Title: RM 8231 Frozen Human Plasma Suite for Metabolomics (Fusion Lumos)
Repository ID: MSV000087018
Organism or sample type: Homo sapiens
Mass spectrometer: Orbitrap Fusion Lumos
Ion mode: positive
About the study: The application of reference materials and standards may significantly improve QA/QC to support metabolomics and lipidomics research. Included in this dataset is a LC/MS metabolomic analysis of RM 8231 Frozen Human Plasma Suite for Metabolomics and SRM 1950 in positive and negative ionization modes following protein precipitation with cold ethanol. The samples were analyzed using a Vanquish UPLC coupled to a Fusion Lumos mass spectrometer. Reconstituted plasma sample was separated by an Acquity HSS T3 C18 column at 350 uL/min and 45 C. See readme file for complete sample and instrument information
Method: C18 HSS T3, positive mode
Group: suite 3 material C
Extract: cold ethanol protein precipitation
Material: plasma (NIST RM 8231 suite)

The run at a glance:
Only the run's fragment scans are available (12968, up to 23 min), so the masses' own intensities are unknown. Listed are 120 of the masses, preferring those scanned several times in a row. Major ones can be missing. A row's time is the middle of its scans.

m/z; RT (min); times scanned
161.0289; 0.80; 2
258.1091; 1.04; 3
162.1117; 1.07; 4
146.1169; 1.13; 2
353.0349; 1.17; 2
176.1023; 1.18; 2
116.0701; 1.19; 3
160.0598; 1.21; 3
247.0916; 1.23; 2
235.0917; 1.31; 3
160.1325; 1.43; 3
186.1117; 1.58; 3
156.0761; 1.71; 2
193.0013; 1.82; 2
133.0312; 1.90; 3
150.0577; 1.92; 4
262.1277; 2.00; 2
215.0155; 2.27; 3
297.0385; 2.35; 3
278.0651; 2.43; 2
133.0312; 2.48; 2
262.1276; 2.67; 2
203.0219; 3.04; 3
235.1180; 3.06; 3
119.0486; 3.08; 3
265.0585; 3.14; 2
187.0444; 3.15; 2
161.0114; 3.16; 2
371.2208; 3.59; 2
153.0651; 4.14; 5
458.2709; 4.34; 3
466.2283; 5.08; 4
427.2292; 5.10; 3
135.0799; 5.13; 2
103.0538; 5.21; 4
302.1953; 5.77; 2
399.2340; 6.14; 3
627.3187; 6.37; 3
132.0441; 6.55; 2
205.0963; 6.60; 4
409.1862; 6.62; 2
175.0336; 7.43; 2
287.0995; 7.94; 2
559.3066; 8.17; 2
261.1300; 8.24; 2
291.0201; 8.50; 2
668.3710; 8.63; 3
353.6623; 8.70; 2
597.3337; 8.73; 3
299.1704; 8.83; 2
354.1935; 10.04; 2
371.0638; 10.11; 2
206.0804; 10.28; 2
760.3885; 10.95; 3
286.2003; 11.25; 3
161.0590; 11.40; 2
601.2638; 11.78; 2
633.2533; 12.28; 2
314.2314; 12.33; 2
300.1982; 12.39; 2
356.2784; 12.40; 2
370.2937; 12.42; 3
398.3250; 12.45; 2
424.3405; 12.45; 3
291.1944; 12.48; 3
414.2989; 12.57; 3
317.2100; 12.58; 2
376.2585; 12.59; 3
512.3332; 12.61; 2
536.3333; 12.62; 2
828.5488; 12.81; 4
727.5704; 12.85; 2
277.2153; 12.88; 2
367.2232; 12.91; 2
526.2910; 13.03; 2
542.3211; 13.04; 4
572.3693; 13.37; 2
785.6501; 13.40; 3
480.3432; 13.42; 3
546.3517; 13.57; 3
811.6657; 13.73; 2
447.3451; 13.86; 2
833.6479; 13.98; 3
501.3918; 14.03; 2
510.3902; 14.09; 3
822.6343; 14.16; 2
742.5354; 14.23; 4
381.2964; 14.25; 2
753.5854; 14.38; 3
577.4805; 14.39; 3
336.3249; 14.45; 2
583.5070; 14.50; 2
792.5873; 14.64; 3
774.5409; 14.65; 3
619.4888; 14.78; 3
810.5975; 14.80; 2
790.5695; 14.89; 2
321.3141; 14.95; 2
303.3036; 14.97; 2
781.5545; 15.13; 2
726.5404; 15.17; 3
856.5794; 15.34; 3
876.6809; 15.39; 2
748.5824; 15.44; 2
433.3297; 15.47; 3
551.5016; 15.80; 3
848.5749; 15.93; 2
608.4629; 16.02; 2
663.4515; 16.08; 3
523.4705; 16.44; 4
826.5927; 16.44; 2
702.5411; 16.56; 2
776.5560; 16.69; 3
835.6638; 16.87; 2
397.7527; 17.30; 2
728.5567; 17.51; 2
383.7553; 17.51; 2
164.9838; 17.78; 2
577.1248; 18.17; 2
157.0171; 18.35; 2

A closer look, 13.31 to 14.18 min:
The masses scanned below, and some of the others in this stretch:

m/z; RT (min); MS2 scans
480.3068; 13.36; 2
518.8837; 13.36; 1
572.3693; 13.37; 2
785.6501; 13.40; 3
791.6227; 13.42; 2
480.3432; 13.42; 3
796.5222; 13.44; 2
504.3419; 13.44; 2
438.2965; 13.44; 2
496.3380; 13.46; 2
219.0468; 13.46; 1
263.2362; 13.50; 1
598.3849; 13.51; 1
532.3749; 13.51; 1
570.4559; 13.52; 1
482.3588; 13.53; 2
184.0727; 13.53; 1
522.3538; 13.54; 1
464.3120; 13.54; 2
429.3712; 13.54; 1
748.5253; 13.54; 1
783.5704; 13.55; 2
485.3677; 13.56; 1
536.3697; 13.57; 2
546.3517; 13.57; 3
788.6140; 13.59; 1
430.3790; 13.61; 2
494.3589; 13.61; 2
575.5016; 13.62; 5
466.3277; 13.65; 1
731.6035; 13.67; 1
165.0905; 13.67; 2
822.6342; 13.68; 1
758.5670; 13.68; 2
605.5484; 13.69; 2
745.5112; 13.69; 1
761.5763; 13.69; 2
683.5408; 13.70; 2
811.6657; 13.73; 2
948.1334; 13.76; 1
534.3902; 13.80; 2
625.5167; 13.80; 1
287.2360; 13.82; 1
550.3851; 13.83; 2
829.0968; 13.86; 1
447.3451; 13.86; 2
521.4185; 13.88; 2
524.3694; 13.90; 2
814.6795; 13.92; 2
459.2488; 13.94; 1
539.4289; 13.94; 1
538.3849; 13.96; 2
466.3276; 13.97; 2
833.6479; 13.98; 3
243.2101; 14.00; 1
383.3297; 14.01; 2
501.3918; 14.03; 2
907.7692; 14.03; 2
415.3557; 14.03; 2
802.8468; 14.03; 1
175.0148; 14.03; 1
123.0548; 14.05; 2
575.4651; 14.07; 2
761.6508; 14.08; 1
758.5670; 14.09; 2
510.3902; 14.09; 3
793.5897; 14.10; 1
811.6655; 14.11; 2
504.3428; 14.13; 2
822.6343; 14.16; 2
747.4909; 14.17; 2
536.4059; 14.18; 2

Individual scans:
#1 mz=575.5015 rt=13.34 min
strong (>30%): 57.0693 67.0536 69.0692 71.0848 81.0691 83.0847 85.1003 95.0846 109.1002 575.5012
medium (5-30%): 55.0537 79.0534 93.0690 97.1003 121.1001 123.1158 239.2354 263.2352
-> C37H67O4+; most likely C37H68O5 as [M+H-H2O]+. No structure assigned. (p = 0.95). Class: Glycerolipids.
Assigned peaks: 575.5012 precursor; 263.2352 C18H31O+; 239.2354 C16H31O+; 123.1158 C9H15+; 121.1001 C9H13+; 109.1002 C8H13+; 97.1003 C7H13+; 95.0846 C7H11+; 93.0690 C7H9+; 85.1003 C6H13+; 83.0847 C6H11+; 81.0691 C6H9+; 79.0534 C6H7+; 71.0848 C5H11+; 69.0692 C5H9+; 67.0536 C5H7+; 57.0693 C4H9+; 55.0537 C4H7+

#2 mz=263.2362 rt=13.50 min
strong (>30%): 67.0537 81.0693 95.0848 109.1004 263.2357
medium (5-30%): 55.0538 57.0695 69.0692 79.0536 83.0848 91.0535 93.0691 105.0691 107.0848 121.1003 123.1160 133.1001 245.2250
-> Composition C18H31O+; not identified further. (p = 1.00). Class: Fatty Acyls.
Assigned peaks: 263.2357 precursor; 245.2250 C18H29+ loss of H2O; 133.1001 C10H13+ loss of C8H18O; 123.1160 C9H15+ loss of C9H16O; 121.1003 C9H13+ loss of C9H18O; 109.1004 C8H13+ loss of C10H18O; 107.0848 C8H11+ loss of C10H20O; 105.0691 C8H9+ loss of C10H22O; 95.0848 C7H11+ loss of C11H20O; 93.0691 C7H9+ loss of C11H22O; 91.0535 C7H7+ loss of C11H24O; 83.0848 C6H11+ loss of C12H20O; 81.0693 C6H9+ loss of C12H22O; 79.0536 C6H7+ loss of C12H24O; 69.0692 C5H9+ loss of C13H22O; 67.0537 C5H7+ loss of C13H24O; 57.0695 C4H9+; 55.0538 C4H7+

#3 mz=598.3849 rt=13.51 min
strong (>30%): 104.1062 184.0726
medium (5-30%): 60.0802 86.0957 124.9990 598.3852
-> [M+H]+ of LPC 24:5, C32H56NO7P (rule-based lipid annotation).
Assigned peaks: 598.3852 precursor; 184.0726 C5H15NO4P+; 124.9990 C2H6O4P+; 104.1062 C5H14NO+; 86.0957 C5H12N+; 60.0802 C3H10N+

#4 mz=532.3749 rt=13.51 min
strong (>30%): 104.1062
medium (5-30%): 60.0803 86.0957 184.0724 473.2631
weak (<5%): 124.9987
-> A weak lead: LPC O-20:3, C28H54NO6P, [M+H]+. (p = 0.80).
Assigned peaks: 184.0724 C5H15NO4P+; 124.9987 C2H6O4P+; 104.1062 C5H14NO+; 86.0957 C5H12N+; 60.0803 C3H10N+

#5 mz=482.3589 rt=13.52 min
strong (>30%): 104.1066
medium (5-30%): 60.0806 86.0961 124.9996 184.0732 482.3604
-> LPC O-16:0, C24H52NO6P, [M+H]+ (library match). Belongs to ether lysophosphatidylcholine.
Assigned peaks: 482.3604 precursor; 124.9996 C2H6O4P+; 104.1066 C5H14NO+; 86.0961 C5H12N+; 60.0806 C3H10N+

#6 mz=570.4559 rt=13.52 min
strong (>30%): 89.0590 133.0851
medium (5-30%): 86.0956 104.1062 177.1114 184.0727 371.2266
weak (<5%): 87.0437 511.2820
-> Composition C29H64NO9+; not identified further. (p = 0.97). Class: Organooxygen compounds.
Assigned peaks: 177.1114 C8H17O4+; 133.0851 C6H13O3+; 89.0590 C4H9O2+; 87.0437 C4H7O2+

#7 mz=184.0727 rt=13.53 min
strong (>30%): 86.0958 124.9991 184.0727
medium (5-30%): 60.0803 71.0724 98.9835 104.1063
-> Composition C5H15NO4P+; not identified further. May be an in-source fragment. (p = 1.00).
Assigned peaks: 184.0727 precursor; 124.9991 C2H6O4P+ loss of C3H9N; 104.1063 C5H14NO+ loss of HPO3; 98.9835 H4O4P+ loss of C5H11N; 86.0958 C5H12N+ loss of H3PO4; 60.0803 C3H10N+ loss of C2H5O4P

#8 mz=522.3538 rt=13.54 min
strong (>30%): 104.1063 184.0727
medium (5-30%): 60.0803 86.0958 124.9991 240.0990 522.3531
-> [M+H]+ of LPC 18:1, C26H52NO7P (rule-based lipid annotation).
Assigned peaks: 522.3531 precursor; 184.0727 C5H15NO4P+; 124.9991 C2H6O4P+; 104.1063 C5H14NO+; 86.0958 C5H12N+; 60.0803 C3H10N+

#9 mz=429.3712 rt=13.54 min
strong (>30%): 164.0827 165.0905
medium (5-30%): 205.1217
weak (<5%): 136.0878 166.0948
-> Composition C29H49O2+; not identified further. (p = 0.98). Class: Prenol lipids.
Ranked candidates for C29H48O2 [M+H]+: Cc1c(C)c2c(c(C)c1O)CCC(C)(C=CCC(C)CCCC(C)CCCC(C)C)O2: 26%; something else: 74%
Assigned peaks: 205.1217 C13H17O2+; 165.0905 C10H13O2+; 164.0827 C10H12O2+•

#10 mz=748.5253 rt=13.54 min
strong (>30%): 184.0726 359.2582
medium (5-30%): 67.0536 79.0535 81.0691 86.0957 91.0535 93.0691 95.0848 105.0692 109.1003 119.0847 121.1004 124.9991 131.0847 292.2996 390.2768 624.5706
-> Composition C43H75NO7P+; not identified further. (p = 0.99). Class: Glycerophospholipids.
Assigned peaks: 390.2768 C27H36NO+; 359.2582 C26H33N+•; 184.0726 C5H15NO4P+; 131.0847 C10H11+; 124.9991 C2H6O4P+; 121.1004 C9H13+; 119.0847 C9H11+; 109.1003 C8H13+; 105.0692 C8H9+; 95.0848 C7H11+; 93.0691 C7H9+; 91.0535 C7H7+; 86.0957 C5H12N+; 81.0691 C6H9+; 79.0535 C6H7+; 67.0536 C5H7+

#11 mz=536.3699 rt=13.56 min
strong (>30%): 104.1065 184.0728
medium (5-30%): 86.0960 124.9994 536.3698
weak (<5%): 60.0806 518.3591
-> LPC 19:1, C27H54NO7P, [M+H]+; lysophosphatidylcholine by its class-specific fragments.
Assigned peaks: 536.3698 precursor; 184.0728 C5H15NO4P+; 124.9994 C2H6O4P+; 104.1065 C5H14NO+; 86.0960 C5H12N+; 60.0806 C3H10N+

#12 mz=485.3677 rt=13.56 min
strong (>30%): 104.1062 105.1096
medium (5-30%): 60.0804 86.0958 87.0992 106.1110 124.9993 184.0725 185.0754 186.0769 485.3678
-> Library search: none. No formula scored well. Small ions: 104.1062 C5H14NO+, 86.0958 C5H12N+, 60.0804 C3H10N+.

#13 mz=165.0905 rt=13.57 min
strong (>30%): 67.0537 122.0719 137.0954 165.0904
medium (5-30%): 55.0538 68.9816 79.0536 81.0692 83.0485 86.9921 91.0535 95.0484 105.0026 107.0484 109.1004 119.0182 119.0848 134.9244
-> Composition C10H13O2+; not identified further. May be an in-source fragment. (p = 1.00).
Assigned peaks: 165.0904 precursor; 137.0954 C9H13O+ loss of CO; 122.0719 C8H10O+•; 119.0848 C9H11+ loss of CH2O2; 109.1004 C8H13+ loss of C2O2; 107.0484 C7H7O+ loss of C3H6O; 95.0484 C6H7O+ loss of C4H6O; 91.0535 C7H7+ loss of C3H6O2; 83.0485 C5H7O+ loss of C5H6O; 81.0692 C6H9+ loss of C4H4O2; 79.0536 C6H7+ loss of C4H6O2; 67.0537 C5H7+ loss of C5H6O2; 55.0538 C4H7+ loss of C6H6O2

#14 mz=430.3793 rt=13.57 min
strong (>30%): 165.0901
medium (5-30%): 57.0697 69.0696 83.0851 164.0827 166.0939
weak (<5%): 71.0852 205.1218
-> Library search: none. Candidate ion formulas, none certain: C25H53NO2P+, score 0.11. Small ions: 165.0901 C10H13O2+, 83.0851 C6H11+, 69.0696 C5H9+, 57.0697 C4H9+.

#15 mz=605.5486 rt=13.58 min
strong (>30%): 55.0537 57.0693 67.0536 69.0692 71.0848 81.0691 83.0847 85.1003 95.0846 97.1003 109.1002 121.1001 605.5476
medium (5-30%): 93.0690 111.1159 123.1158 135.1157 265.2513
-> Composition C39H73O4+; not identified further. (p = 1.00).
Assigned peaks: 605.5476 precursor; 265.2513 C18H33O+; 135.1157 C10H15+; 123.1158 C9H15+; 121.1001 C9H13+; 111.1159 C8H15+; 109.1002 C8H13+; 97.1003 C7H13+; 95.0846 C7H11+; 93.0690 C7H9+; 85.1003 C6H13+; 83.0847 C6H11+; 81.0691 C6H9+; 71.0848 C5H11+; 69.0692 C5H9+; 67.0536 C5H7+; 57.0693 C4H9+; 55.0537 C4H7+

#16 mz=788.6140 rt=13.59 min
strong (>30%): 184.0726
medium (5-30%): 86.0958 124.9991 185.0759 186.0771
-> [M+H]+ of PC 36:1, C44H86NO8P (rule-based lipid annotation).
Assigned peaks: 184.0726 C5H15NO4P+; 124.9991 C2H6O4P+; 86.0958 C5H12N+

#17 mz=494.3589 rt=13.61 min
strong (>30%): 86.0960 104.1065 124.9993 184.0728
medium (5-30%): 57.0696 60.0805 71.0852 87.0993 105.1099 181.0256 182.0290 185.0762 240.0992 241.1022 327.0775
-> Lipid LPC O-17:1 (C25H52NO6P, [M+H]+); chains and positions are not fixed. (p = 0.94).
Assigned peaks: 184.0728 C5H15NO4P+; 181.0256 C5H10O5P+; 124.9993 C2H6O4P+; 104.1065 C5H14NO+; 86.0960 C5H12N+; 71.0852 C5H11+; 60.0805 C3H10N+; 57.0696 C4H9+

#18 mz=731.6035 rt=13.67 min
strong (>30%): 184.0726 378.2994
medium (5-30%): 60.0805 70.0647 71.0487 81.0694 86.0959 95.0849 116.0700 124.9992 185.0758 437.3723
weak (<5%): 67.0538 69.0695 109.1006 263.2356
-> Composition C41H84N2O6P+; not identified further. (p = 0.99).
Assigned peaks: 437.3723 C24H54O4P+; 378.2994 C26H38N2+•; 263.2356 C18H31O+; 184.0726 C5H15NO4P+; 124.9992 C2H6O4P+; 116.0700 C5H10NO2+; 109.1006 C8H13+; 95.0849 C7H11+; 86.0959 C5H12N+; 81.0694 C6H9+; 71.0487 C4H7O+; 70.0647 C4H8N+; 69.0695 C5H9+; 67.0538 C5H7+; 60.0805 C3H10N+

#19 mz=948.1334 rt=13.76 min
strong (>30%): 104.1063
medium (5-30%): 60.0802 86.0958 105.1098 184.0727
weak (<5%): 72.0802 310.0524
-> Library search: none. No formula scored well. Small ions: 104.1063 C5H14NO+, 86.0958 C5H12N+, 60.0802 C3H10N+.

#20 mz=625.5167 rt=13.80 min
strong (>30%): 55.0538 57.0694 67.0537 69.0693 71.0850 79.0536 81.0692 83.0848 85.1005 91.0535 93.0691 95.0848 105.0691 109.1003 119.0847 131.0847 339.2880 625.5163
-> Composition C41H69O4+; not identified further. (p = 0.99). Class: Glycerolipids.
Assigned peaks: 625.5163 precursor; 339.2880 C21H39O3+; 131.0847 C10H11+; 119.0847 C9H11+; 109.1003 C8H13+; 105.0691 C8H9+; 95.0848 C7H11+; 93.0691 C7H9+; 91.0535 C7H7+; 85.1005 C6H13+; 83.0848 C6H11+; 81.0692 C6H9+; 79.0536 C6H7+; 71.0850 C5H11+; 69.0693 C5H9+; 67.0537 C5H7+; 57.0694 C4H9+; 55.0538 C4H7+

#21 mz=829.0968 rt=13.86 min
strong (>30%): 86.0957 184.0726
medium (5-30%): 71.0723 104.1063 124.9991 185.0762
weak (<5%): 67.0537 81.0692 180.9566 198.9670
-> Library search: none. No formula scored well. Small ions: 104.1063 C5H14NO+, 86.0957 C5H12N+.

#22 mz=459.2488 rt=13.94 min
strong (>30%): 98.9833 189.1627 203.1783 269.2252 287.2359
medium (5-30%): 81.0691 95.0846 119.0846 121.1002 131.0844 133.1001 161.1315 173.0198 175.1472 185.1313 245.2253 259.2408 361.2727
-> Lipid LPA 20:4 (C23H39O7P, [M+H]+); chains and positions are not fixed. (p = 0.90).
Assigned peaks: 287.2359 C20H31O+ loss of C3H9O6P; 269.2252 C20H29+; 259.2408 C19H31+; 245.2253 C18H29+; 203.1783 C15H23+; 189.1627 C14H21+; 185.1313 C14H17+; 175.1472 C13H19+; 173.0198 C3H10O6P+; 161.1315 C12H17+; 133.1001 C10H13+; 131.0844 C10H11+; 121.1002 C9H13+; 119.0846 C9H11+; 98.9833 H4O4P+; 95.0846 C7H11+; 81.0691 C6H9+

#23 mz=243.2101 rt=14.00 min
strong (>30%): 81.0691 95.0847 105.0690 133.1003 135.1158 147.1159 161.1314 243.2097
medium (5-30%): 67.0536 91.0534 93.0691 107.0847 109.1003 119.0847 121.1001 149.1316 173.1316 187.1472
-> Composition C18H27+; not identified further. (p = 1.00).
Assigned peaks: 243.2097 precursor; 187.1472 C14H19+ loss of C4H8; 173.1316 C13H17+ loss of C5H10; 161.1314 C12H17+ loss of C6H10; 149.1316 C11H17+ loss of C7H10; 147.1159 C11H15+ loss of C7H12; 135.1158 C10H15+ loss of C8H12; 133.1003 C10H13+ loss of C8H14; 121.1001 C9H13+ loss of C9H14; 119.0847 C9H11+ loss of C9H16; 109.1003 C8H13+ loss of C10H14; 107.0847 C8H11+ loss of C10H16; 105.0690 C8H9+ loss of C10H18; 95.0847 C7H11+ loss of C11H16; 93.0691 C7H9+ loss of C11H18; 91.0534 C7H7+ loss of C11H20; 81.0691 C6H9+ loss of C12H18; 67.0536 C5H7+ loss of C13H20

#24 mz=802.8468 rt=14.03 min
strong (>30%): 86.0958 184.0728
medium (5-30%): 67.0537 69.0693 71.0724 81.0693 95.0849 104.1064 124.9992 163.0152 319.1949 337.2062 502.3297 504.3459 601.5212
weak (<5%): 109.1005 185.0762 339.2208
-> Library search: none. No formula scored well. Small ions: 104.1064 C5H14NO+, 95.0849 C7H11+, 86.0958 C5H12N+, 81.0693 C6H9+, 69.0693 C5H9+, 67.0537 C5H7+.

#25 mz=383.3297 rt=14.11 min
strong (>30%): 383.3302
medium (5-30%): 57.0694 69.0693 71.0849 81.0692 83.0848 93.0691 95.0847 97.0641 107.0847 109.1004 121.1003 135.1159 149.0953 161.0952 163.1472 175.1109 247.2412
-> C27H43O+; most likely C27H42O as [M+H]+. No structure assigned. (p = 0.82). Class: Steroids and steroid derivatives.
Ranked candidates for C27H42O [M+H]+: 3,5-cholestadien-7-one, CC(C)CCCC(C)C1CCC2C3C(=O)C=C4C=CCCC4(C)C3CCC12C: 20%; CC(C)CCCC(C)C1CCC2C3=CC=C4CC(=O)CCC4(C)C3CCC21C: 18%; something else: 62%
Assigned peaks: 383.3302 precursor; 247.2412 C18H31+ loss of C9H12O; 175.1109 C12H15O+; 163.1472 C12H19+; 161.0952 C11H13O+; 149.0953 C10H13O+; 135.1159 C10H15+; 121.1003 C9H13+; 109.1004 C8H13+; 107.0847 C8H11+; 97.0641 C6H9O+; 95.0847 C7H11+; 93.0691 C7H9+; 83.0848 C6H11+; 81.0692 C6H9+; 71.0849 C5H11+; 69.0693 C5H9+; 57.0694 C4H9+

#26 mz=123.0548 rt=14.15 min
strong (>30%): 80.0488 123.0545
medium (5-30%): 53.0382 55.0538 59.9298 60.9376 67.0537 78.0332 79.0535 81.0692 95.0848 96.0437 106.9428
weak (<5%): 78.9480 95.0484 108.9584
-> [M+H]+ of C6H6N2O. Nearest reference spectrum Nicotinamide, NC(=O)c1cccnc1; the fit is partial, so an isomer is as likely. Ambiguous: Isonicotinamide (NC(=O)c1ccncc1) fits too.
Assigned peaks: 123.0545 precursor; 96.0437 C5H6NO+ loss of HCN; 80.0488 C5H6N+ loss of HNCO; 78.0332 C5H4N+ loss of CH3NO; 53.0382 C4H5+ loss of C2H2N2O

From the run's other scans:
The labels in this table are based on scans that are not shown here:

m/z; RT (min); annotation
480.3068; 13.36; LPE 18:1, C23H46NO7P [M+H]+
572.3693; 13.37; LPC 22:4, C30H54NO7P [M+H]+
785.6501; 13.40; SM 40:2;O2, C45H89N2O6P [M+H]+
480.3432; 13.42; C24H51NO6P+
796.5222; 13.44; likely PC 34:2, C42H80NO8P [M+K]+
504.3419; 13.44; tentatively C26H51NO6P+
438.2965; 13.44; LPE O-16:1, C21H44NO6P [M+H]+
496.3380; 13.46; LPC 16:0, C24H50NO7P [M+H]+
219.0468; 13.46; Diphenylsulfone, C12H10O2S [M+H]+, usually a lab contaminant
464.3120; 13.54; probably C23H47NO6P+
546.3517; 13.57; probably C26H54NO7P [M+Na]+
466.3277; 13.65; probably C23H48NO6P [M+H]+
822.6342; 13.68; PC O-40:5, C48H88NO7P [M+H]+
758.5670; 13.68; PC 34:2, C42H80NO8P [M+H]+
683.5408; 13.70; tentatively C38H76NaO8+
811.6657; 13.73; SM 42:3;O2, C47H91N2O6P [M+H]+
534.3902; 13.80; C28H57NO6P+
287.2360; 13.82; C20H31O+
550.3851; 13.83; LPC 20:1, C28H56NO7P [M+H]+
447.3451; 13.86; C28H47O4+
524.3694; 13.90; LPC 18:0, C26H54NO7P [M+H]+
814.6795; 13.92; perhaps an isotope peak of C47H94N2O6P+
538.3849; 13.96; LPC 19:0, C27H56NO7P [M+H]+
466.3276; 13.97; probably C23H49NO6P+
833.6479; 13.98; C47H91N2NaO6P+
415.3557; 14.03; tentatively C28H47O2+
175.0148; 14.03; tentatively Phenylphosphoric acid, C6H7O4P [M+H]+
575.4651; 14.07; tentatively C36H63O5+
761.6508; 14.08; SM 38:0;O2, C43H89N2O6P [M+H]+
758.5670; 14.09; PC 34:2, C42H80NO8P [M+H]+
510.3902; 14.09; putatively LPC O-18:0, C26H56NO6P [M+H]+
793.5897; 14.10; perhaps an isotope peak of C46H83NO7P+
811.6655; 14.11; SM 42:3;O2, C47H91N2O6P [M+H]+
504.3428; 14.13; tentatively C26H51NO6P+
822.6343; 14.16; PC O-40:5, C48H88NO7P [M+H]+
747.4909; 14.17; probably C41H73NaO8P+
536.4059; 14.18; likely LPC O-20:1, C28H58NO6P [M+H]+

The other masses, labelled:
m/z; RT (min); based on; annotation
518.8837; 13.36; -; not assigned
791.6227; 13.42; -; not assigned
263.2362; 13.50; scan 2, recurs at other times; C18H31O+ (perhaps background, or a peak's tail)
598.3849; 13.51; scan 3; LPC 24:5, C32H56NO7P [M+H]+
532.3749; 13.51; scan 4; tentatively LPC O-20:3, C28H54NO6P [M+H]+
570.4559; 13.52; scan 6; C29H64NO9+
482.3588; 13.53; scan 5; putatively LPC O-16:0, C24H52NO6P [M+H]+
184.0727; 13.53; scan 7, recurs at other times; C5H15NO4P+ (perhaps background, or a peak's tail)
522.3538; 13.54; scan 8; LPC 18:1, C26H52NO7P [M+H]+
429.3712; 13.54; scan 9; C29H49O2+
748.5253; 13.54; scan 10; C43H75NO7P+
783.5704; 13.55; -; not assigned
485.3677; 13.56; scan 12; not assigned
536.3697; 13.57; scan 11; LPC 19:1, C27H54NO7P [M+H]+
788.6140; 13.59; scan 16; PC 36:1, C44H86NO8P [M+H]+
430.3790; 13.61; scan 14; not assigned
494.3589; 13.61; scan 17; LPC O-17:1, C25H52NO6P [M+H]+
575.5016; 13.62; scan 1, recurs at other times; probably C37H68O5 [M+H-H2O]+ (perhaps background, or a peak's tail)
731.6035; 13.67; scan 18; C41H84N2O6P+
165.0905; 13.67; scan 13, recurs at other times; C10H13O2+ (perhaps background, or a peak's tail)
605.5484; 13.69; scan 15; C39H73O4+
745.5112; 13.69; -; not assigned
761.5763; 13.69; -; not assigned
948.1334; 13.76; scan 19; not assigned
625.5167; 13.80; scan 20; C41H69O4+
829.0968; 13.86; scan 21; not assigned
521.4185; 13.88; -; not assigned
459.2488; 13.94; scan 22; LPA 20:4, C23H39O7P [M+H]+
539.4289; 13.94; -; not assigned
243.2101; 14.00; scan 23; C18H27+
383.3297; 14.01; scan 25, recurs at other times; probably C27H42O [M+H]+ (perhaps background, or a peak's tail)
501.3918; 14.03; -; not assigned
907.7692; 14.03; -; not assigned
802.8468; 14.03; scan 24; not assigned
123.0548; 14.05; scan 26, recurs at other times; tentatively Nicotinamide or an isomer, C6H6N2O [M+H]+ (perhaps background, or a peak's tail)